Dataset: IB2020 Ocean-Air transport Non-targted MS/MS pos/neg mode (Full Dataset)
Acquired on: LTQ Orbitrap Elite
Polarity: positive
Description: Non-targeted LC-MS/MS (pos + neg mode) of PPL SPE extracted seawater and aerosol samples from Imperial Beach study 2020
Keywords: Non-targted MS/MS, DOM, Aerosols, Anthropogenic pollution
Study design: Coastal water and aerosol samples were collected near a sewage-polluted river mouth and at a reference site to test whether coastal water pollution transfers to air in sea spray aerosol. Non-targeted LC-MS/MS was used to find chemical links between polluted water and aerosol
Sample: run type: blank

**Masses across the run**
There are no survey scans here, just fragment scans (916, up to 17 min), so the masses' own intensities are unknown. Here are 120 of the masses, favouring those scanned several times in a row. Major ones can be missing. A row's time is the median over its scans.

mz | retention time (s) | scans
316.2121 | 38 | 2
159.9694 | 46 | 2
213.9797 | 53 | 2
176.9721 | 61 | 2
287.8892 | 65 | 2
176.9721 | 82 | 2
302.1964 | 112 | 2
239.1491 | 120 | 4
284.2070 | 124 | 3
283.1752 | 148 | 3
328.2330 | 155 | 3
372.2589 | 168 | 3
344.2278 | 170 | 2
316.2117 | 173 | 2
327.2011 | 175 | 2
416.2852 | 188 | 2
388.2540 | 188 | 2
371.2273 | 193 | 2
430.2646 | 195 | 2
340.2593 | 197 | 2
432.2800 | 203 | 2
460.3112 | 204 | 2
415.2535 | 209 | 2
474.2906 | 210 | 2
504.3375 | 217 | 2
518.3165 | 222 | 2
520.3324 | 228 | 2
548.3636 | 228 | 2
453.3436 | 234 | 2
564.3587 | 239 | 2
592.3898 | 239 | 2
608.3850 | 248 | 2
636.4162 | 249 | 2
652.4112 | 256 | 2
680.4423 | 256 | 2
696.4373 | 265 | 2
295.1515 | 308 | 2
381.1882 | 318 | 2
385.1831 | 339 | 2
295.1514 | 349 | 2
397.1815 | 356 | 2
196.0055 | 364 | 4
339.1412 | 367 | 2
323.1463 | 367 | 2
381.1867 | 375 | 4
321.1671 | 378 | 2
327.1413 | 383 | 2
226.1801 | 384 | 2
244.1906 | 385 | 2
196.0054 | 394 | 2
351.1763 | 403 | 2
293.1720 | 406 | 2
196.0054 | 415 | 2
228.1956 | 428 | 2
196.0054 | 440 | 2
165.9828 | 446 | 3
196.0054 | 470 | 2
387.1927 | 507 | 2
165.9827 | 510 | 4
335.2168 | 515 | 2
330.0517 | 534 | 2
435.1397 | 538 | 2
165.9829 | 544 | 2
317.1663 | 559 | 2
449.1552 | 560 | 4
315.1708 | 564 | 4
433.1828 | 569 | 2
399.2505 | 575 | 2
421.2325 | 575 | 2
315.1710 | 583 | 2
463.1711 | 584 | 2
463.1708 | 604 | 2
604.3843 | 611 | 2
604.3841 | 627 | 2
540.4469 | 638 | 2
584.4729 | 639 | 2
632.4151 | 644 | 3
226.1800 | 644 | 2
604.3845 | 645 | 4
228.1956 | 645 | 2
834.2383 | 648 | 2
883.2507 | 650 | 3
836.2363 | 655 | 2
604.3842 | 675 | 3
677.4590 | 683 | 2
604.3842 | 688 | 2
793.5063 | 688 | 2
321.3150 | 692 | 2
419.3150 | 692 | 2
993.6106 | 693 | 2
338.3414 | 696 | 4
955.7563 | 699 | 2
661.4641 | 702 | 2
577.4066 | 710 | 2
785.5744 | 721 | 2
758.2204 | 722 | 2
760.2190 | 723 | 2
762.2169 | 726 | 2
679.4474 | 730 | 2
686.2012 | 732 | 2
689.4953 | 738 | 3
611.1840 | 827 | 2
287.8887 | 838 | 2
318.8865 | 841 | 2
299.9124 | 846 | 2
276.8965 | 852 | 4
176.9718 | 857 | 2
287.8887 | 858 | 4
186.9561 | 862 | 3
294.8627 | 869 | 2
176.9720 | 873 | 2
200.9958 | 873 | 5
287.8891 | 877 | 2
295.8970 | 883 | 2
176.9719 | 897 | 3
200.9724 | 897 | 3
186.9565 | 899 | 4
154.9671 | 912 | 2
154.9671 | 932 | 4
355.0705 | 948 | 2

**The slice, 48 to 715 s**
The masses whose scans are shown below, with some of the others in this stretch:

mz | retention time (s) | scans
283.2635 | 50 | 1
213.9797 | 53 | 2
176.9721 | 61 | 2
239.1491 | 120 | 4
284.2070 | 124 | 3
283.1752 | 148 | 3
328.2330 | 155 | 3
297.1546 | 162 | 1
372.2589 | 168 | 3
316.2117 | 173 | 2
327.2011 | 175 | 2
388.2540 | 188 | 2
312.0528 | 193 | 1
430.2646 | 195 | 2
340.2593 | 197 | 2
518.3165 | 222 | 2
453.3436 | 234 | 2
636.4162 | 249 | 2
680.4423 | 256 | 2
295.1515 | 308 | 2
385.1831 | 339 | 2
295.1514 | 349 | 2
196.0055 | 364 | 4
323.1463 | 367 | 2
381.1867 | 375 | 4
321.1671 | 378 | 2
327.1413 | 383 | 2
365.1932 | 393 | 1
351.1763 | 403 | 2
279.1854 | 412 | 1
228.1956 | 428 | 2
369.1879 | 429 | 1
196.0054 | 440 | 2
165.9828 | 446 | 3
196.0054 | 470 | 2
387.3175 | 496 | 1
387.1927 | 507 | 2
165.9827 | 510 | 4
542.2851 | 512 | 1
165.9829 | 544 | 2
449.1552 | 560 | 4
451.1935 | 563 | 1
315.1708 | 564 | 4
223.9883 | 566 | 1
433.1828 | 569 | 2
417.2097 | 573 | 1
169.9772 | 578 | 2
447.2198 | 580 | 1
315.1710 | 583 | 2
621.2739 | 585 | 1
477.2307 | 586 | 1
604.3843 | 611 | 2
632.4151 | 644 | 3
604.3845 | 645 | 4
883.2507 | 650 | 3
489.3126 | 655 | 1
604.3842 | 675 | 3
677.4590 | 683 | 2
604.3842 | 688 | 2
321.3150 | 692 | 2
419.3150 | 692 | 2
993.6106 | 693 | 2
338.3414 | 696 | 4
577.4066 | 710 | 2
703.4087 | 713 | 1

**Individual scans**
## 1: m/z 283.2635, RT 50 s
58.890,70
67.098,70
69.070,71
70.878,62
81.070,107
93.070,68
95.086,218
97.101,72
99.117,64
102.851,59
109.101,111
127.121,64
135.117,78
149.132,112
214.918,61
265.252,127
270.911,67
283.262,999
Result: Ion formula C18H35O2+; adduct and structure open.
Fragment ions:
283.262 precursor
265.252 C18H33O+ (loss of H2O)
149.132 C11H17+
135.117 C10H15+
109.101 C8H13+
99.117 C7H15+
97.101 C7H13+
95.086 C7H11+
93.070 C7H9+
81.070 C6H9+
69.070 C5H9+

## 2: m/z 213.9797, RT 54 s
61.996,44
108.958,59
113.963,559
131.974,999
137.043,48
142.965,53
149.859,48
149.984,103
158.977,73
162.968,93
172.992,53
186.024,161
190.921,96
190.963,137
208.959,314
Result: Likely inorganic or metal-containing ion.

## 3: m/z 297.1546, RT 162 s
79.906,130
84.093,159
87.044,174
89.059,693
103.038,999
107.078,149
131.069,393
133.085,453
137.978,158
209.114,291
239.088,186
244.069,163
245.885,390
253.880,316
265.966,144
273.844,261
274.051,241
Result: Ranked ion formulas (unconfirmed): C12H25O8+ 0.23. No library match.

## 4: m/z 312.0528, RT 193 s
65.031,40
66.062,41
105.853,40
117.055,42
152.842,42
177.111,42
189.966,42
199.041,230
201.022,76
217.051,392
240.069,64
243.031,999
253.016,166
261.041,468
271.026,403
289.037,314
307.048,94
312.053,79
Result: Ranked ion formulas (unconfirmed): C16H11ClN3O2+ 0.25; C15H11N3O3P+ 0.10. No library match.

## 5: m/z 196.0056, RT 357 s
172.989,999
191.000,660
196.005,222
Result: Probably not a sample metabolite as such: iron adduct ion, FeC7H10NO2+.

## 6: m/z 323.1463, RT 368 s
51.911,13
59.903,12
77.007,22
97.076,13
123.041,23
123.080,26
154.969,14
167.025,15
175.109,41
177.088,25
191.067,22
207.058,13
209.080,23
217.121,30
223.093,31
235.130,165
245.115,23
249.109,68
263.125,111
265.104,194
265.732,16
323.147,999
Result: Likely formula C15H24O6 ([M+Na]+, ion C15H24NaO6+).
Fragment ions:
323.147 precursor
265.104 C12H18NaO5+ (loss of C3H6O)
263.125 C13H20NaO4+ (loss of C2H4O2)
249.109 C12H18NaO4+ (loss of C3H6O2)
245.115 C13H18NaO3+ (loss of C2H6O3)
235.130 C12H20NaO3+ (loss of C3H4O3)
223.093 C10H16NaO4+
217.121 C14H17O2+
209.080 C11H13O4+
191.067 C9H12NaO3+
177.088 C9H14NaO2+
175.109 C10H16NaO+
123.080 C8H11O+
123.041 C5H8NaO2+

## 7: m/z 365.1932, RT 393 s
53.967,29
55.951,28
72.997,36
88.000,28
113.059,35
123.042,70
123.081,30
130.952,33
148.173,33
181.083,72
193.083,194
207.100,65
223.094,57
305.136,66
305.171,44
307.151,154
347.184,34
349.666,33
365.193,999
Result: Likely formula C18H30O6 ([M+Na]+, ion C18H30NaO6+).
Fragment ions:
365.193 precursor
307.151 C15H24NaO5+ (loss of C3H6O)
305.171 C16H26NaO4+ (loss of C2H4O2)
305.136 C15H22NaO5+ (loss of C3H8O)
223.094 C10H16NaO4+
193.083 C9H14NaO3+
181.083 C8H14NaO3+
123.081 C8H11O+
123.042 C5H8NaO2+
113.059 C6H9O2+

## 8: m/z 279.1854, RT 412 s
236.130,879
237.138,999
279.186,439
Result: Likely formula C19H22N2 ([M+H]+, ion C19H23N2+).
Fragment ions:
279.186 precursor
237.138 C16H17N2+ (loss of C3H6)
236.130 C16H16N2+•
Possible structures for C19H22N2 [M+H]+ (probability):
CCN(c1ccc(-c2cc3ccccc3[nH]2)cc1)C(C)C (in silico) (10%)
not listed (90%)

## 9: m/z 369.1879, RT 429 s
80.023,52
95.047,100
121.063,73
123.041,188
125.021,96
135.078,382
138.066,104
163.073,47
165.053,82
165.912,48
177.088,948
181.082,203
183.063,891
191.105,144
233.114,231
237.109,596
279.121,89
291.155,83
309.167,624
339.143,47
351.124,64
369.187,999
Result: Likely formula C17H30O7 ([M+Na]+, ion C17H30NaO7+).
Fragment ions:
369.187 precursor
309.167 C15H26NaO5+ (loss of C2H4O2)
291.155 C15H24NaO4+ (loss of C2H6O3)
237.109 C11H18NaO4+
233.114 C12H18NaO3+
183.063 C7H12NaO4+
177.088 C9H14NaO2+
163.073 C8H12NaO2+
135.078 C7H12NaO+
125.021 C4H6NaO3+
123.041 C5H8NaO2+
121.063 C6H10NaO+
95.047 C4H8NaO+

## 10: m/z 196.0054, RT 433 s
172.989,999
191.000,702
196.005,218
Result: Probably not a sample metabolite as such: iron adduct ion, FeC7H10NO2+.

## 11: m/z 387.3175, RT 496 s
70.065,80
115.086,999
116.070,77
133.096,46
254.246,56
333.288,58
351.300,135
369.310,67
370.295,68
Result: No confident formula. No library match.

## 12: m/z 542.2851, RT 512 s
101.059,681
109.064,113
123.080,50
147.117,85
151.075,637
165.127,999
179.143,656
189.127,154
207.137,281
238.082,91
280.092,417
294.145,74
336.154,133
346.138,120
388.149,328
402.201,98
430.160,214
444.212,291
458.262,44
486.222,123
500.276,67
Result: Mass differences fit C4H8 to 486.222. Ranked ion formulas (unconfirmed): C29H40N3O7+ 0.27. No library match.

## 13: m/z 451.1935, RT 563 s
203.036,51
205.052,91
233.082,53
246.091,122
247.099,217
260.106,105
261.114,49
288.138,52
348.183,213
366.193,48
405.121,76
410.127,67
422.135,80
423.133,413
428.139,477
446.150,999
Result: Ion formula probably C21H32NaO9+. Another ion of the same compound would help confirm this. Much of the strong signal is not assigned to this ion.

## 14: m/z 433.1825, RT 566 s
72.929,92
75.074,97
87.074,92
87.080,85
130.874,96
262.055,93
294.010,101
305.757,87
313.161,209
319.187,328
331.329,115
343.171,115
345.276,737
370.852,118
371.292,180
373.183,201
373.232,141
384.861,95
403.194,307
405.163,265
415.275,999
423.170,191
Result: Ion formula probably C21H30NaO8+. This scan alone may not settle the call.

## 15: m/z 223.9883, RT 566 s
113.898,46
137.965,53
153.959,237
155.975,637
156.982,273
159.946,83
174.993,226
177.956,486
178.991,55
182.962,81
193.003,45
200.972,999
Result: Likely inorganic or metal-containing ion.

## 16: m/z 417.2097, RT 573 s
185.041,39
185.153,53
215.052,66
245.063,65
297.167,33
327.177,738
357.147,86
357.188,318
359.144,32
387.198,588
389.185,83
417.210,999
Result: Mass differences fit CH2O to 387.198, C2H4O2 to 357.188. No confident formula. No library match.

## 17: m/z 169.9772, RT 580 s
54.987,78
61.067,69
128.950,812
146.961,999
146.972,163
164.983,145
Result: Likely inorganic or metal-containing ion.

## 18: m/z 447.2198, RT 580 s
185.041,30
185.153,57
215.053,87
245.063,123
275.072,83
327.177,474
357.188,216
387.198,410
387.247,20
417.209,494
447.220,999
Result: Mass differences fit CH2O to 417.209, C2H4O2 to 387.198. Ranked ion formulas (unconfirmed): C25H35O5S+ 0.31; C19H36NaO10+ 0.24. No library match.

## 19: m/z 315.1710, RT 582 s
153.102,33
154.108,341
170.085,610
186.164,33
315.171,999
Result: No confident formula. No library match.

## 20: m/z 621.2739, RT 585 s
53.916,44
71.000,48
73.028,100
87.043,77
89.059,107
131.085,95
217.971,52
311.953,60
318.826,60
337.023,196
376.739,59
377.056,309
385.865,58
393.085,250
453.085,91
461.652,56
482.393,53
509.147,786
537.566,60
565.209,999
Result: Ranked ion formulas (unconfirmed): C26H46NaO15+ 0.09. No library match.

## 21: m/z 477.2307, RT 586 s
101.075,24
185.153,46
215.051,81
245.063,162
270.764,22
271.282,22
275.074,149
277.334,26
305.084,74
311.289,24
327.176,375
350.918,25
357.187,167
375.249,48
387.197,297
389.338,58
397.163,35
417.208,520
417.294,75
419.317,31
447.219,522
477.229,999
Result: Ion formula probably C20H38NaO11+.
Fragment ions:
477.229 precursor
447.219 C19H36NaO10+ (loss of CH2O)
417.208 C18H34NaO9+ (loss of C2H4O2)
387.197 C17H32NaO8+ (loss of C3H6O3)
357.187 C16H30NaO7+
327.176 C15H28NaO6+
305.084 C10H18NaO9+
275.074 C9H16NaO8+
245.063 C8H14NaO7+
215.051 C7H12NaO6+
185.153 C11H21O2+

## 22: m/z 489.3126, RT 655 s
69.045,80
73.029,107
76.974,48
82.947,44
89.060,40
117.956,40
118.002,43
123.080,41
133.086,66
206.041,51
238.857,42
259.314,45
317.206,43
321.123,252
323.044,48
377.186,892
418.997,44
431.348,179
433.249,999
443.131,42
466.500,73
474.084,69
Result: Mass differences fit C4H8 to 433.249. Ranked ion formulas (unconfirmed): C29H46O4P+ 0.36. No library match.

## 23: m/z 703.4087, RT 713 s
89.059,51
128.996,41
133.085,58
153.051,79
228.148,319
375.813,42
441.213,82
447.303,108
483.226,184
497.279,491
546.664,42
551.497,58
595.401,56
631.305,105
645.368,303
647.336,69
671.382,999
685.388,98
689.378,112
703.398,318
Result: Mass differences fit CH4O to 671.382. No confident formula. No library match.

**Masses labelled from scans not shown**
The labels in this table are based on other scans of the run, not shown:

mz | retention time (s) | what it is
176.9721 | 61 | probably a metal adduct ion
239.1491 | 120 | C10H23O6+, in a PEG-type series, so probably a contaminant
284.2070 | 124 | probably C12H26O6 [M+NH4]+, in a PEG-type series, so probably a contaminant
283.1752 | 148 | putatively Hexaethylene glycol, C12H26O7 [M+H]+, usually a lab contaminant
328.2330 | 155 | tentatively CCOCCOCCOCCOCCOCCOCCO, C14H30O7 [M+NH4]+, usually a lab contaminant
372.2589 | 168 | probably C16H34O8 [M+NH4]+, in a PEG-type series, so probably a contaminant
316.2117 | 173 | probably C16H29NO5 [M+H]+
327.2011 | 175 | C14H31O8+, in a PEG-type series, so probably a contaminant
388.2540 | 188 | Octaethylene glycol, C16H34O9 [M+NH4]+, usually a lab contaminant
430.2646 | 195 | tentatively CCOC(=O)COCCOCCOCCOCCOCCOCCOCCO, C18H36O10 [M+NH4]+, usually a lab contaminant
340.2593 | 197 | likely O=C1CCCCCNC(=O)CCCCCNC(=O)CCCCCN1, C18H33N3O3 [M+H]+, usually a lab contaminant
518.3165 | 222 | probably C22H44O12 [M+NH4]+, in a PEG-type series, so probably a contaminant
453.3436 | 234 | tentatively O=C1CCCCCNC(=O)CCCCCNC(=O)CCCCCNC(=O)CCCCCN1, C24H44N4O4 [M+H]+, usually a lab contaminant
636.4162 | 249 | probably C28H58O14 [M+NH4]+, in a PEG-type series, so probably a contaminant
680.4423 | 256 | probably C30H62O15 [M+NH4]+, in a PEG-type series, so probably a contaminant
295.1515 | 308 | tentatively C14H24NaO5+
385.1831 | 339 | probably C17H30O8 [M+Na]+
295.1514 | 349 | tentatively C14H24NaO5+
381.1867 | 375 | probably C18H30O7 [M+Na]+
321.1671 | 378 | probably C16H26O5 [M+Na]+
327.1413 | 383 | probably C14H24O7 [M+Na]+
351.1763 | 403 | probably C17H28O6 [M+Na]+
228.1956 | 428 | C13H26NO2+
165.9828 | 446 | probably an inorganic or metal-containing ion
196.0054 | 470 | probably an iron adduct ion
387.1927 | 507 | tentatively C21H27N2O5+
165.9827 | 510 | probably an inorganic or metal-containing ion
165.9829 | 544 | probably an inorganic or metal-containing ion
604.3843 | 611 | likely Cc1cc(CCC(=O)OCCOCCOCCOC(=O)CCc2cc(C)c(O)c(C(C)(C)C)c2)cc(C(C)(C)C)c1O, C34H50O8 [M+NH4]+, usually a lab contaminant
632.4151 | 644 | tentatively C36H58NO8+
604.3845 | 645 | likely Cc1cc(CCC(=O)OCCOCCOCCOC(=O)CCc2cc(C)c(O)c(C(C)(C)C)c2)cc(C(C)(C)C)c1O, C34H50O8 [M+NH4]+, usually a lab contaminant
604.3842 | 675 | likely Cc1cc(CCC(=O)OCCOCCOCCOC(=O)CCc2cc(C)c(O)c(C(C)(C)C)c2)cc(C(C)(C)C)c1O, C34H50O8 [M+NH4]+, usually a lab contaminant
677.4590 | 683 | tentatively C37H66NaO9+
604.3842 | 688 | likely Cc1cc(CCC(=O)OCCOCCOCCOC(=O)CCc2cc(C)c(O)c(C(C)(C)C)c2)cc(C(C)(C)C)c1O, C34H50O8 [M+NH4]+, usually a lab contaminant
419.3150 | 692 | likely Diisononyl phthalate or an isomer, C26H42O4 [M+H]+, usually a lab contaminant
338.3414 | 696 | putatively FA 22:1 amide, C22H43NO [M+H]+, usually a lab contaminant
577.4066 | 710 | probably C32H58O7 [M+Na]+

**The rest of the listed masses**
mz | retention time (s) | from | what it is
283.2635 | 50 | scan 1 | C18H35O2+
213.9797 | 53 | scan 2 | probably an inorganic or metal-containing ion
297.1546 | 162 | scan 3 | unlabelled
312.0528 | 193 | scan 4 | unlabelled
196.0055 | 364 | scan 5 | probably an iron adduct ion
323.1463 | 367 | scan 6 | probably C15H24O6 [M+Na]+
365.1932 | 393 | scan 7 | probably C18H30O6 [M+Na]+
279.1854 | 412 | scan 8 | probably C19H22N2 [M+H]+
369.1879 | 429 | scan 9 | probably C17H30O7 [M+Na]+
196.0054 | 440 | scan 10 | probably an iron adduct ion
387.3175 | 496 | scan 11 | unlabelled
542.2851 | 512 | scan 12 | unlabelled
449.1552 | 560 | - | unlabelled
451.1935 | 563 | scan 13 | tentatively C21H32NaO9+ (the spectrum may be mixed)
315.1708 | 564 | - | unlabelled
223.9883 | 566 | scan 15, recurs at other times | probably an inorganic or metal-containing ion (perhaps background, or a peak's tail)
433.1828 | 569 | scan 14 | tentatively C21H30NaO8+
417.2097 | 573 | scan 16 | unlabelled
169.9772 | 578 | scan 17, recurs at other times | probably an inorganic or metal-containing ion (perhaps background, or a peak's tail)
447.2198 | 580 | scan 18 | unlabelled
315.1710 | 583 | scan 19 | unlabelled
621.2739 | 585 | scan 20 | unlabelled
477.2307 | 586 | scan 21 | tentatively C20H38NaO11+
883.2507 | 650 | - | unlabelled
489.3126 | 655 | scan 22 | unlabelled
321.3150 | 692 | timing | probably [M+H-NH3]+ of the molecule that gives 338.3414 (putatively FA 22:1 amide), usually a lab contaminant
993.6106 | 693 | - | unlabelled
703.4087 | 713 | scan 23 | unlabelled

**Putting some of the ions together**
- At 696 s, 2 masses probably come from one molecule, putatively FA 22:1 amide (C22H43NO), usually a lab contaminant: 338.3414 [M+H]+ and 321.3150 [M+H-NH3]+.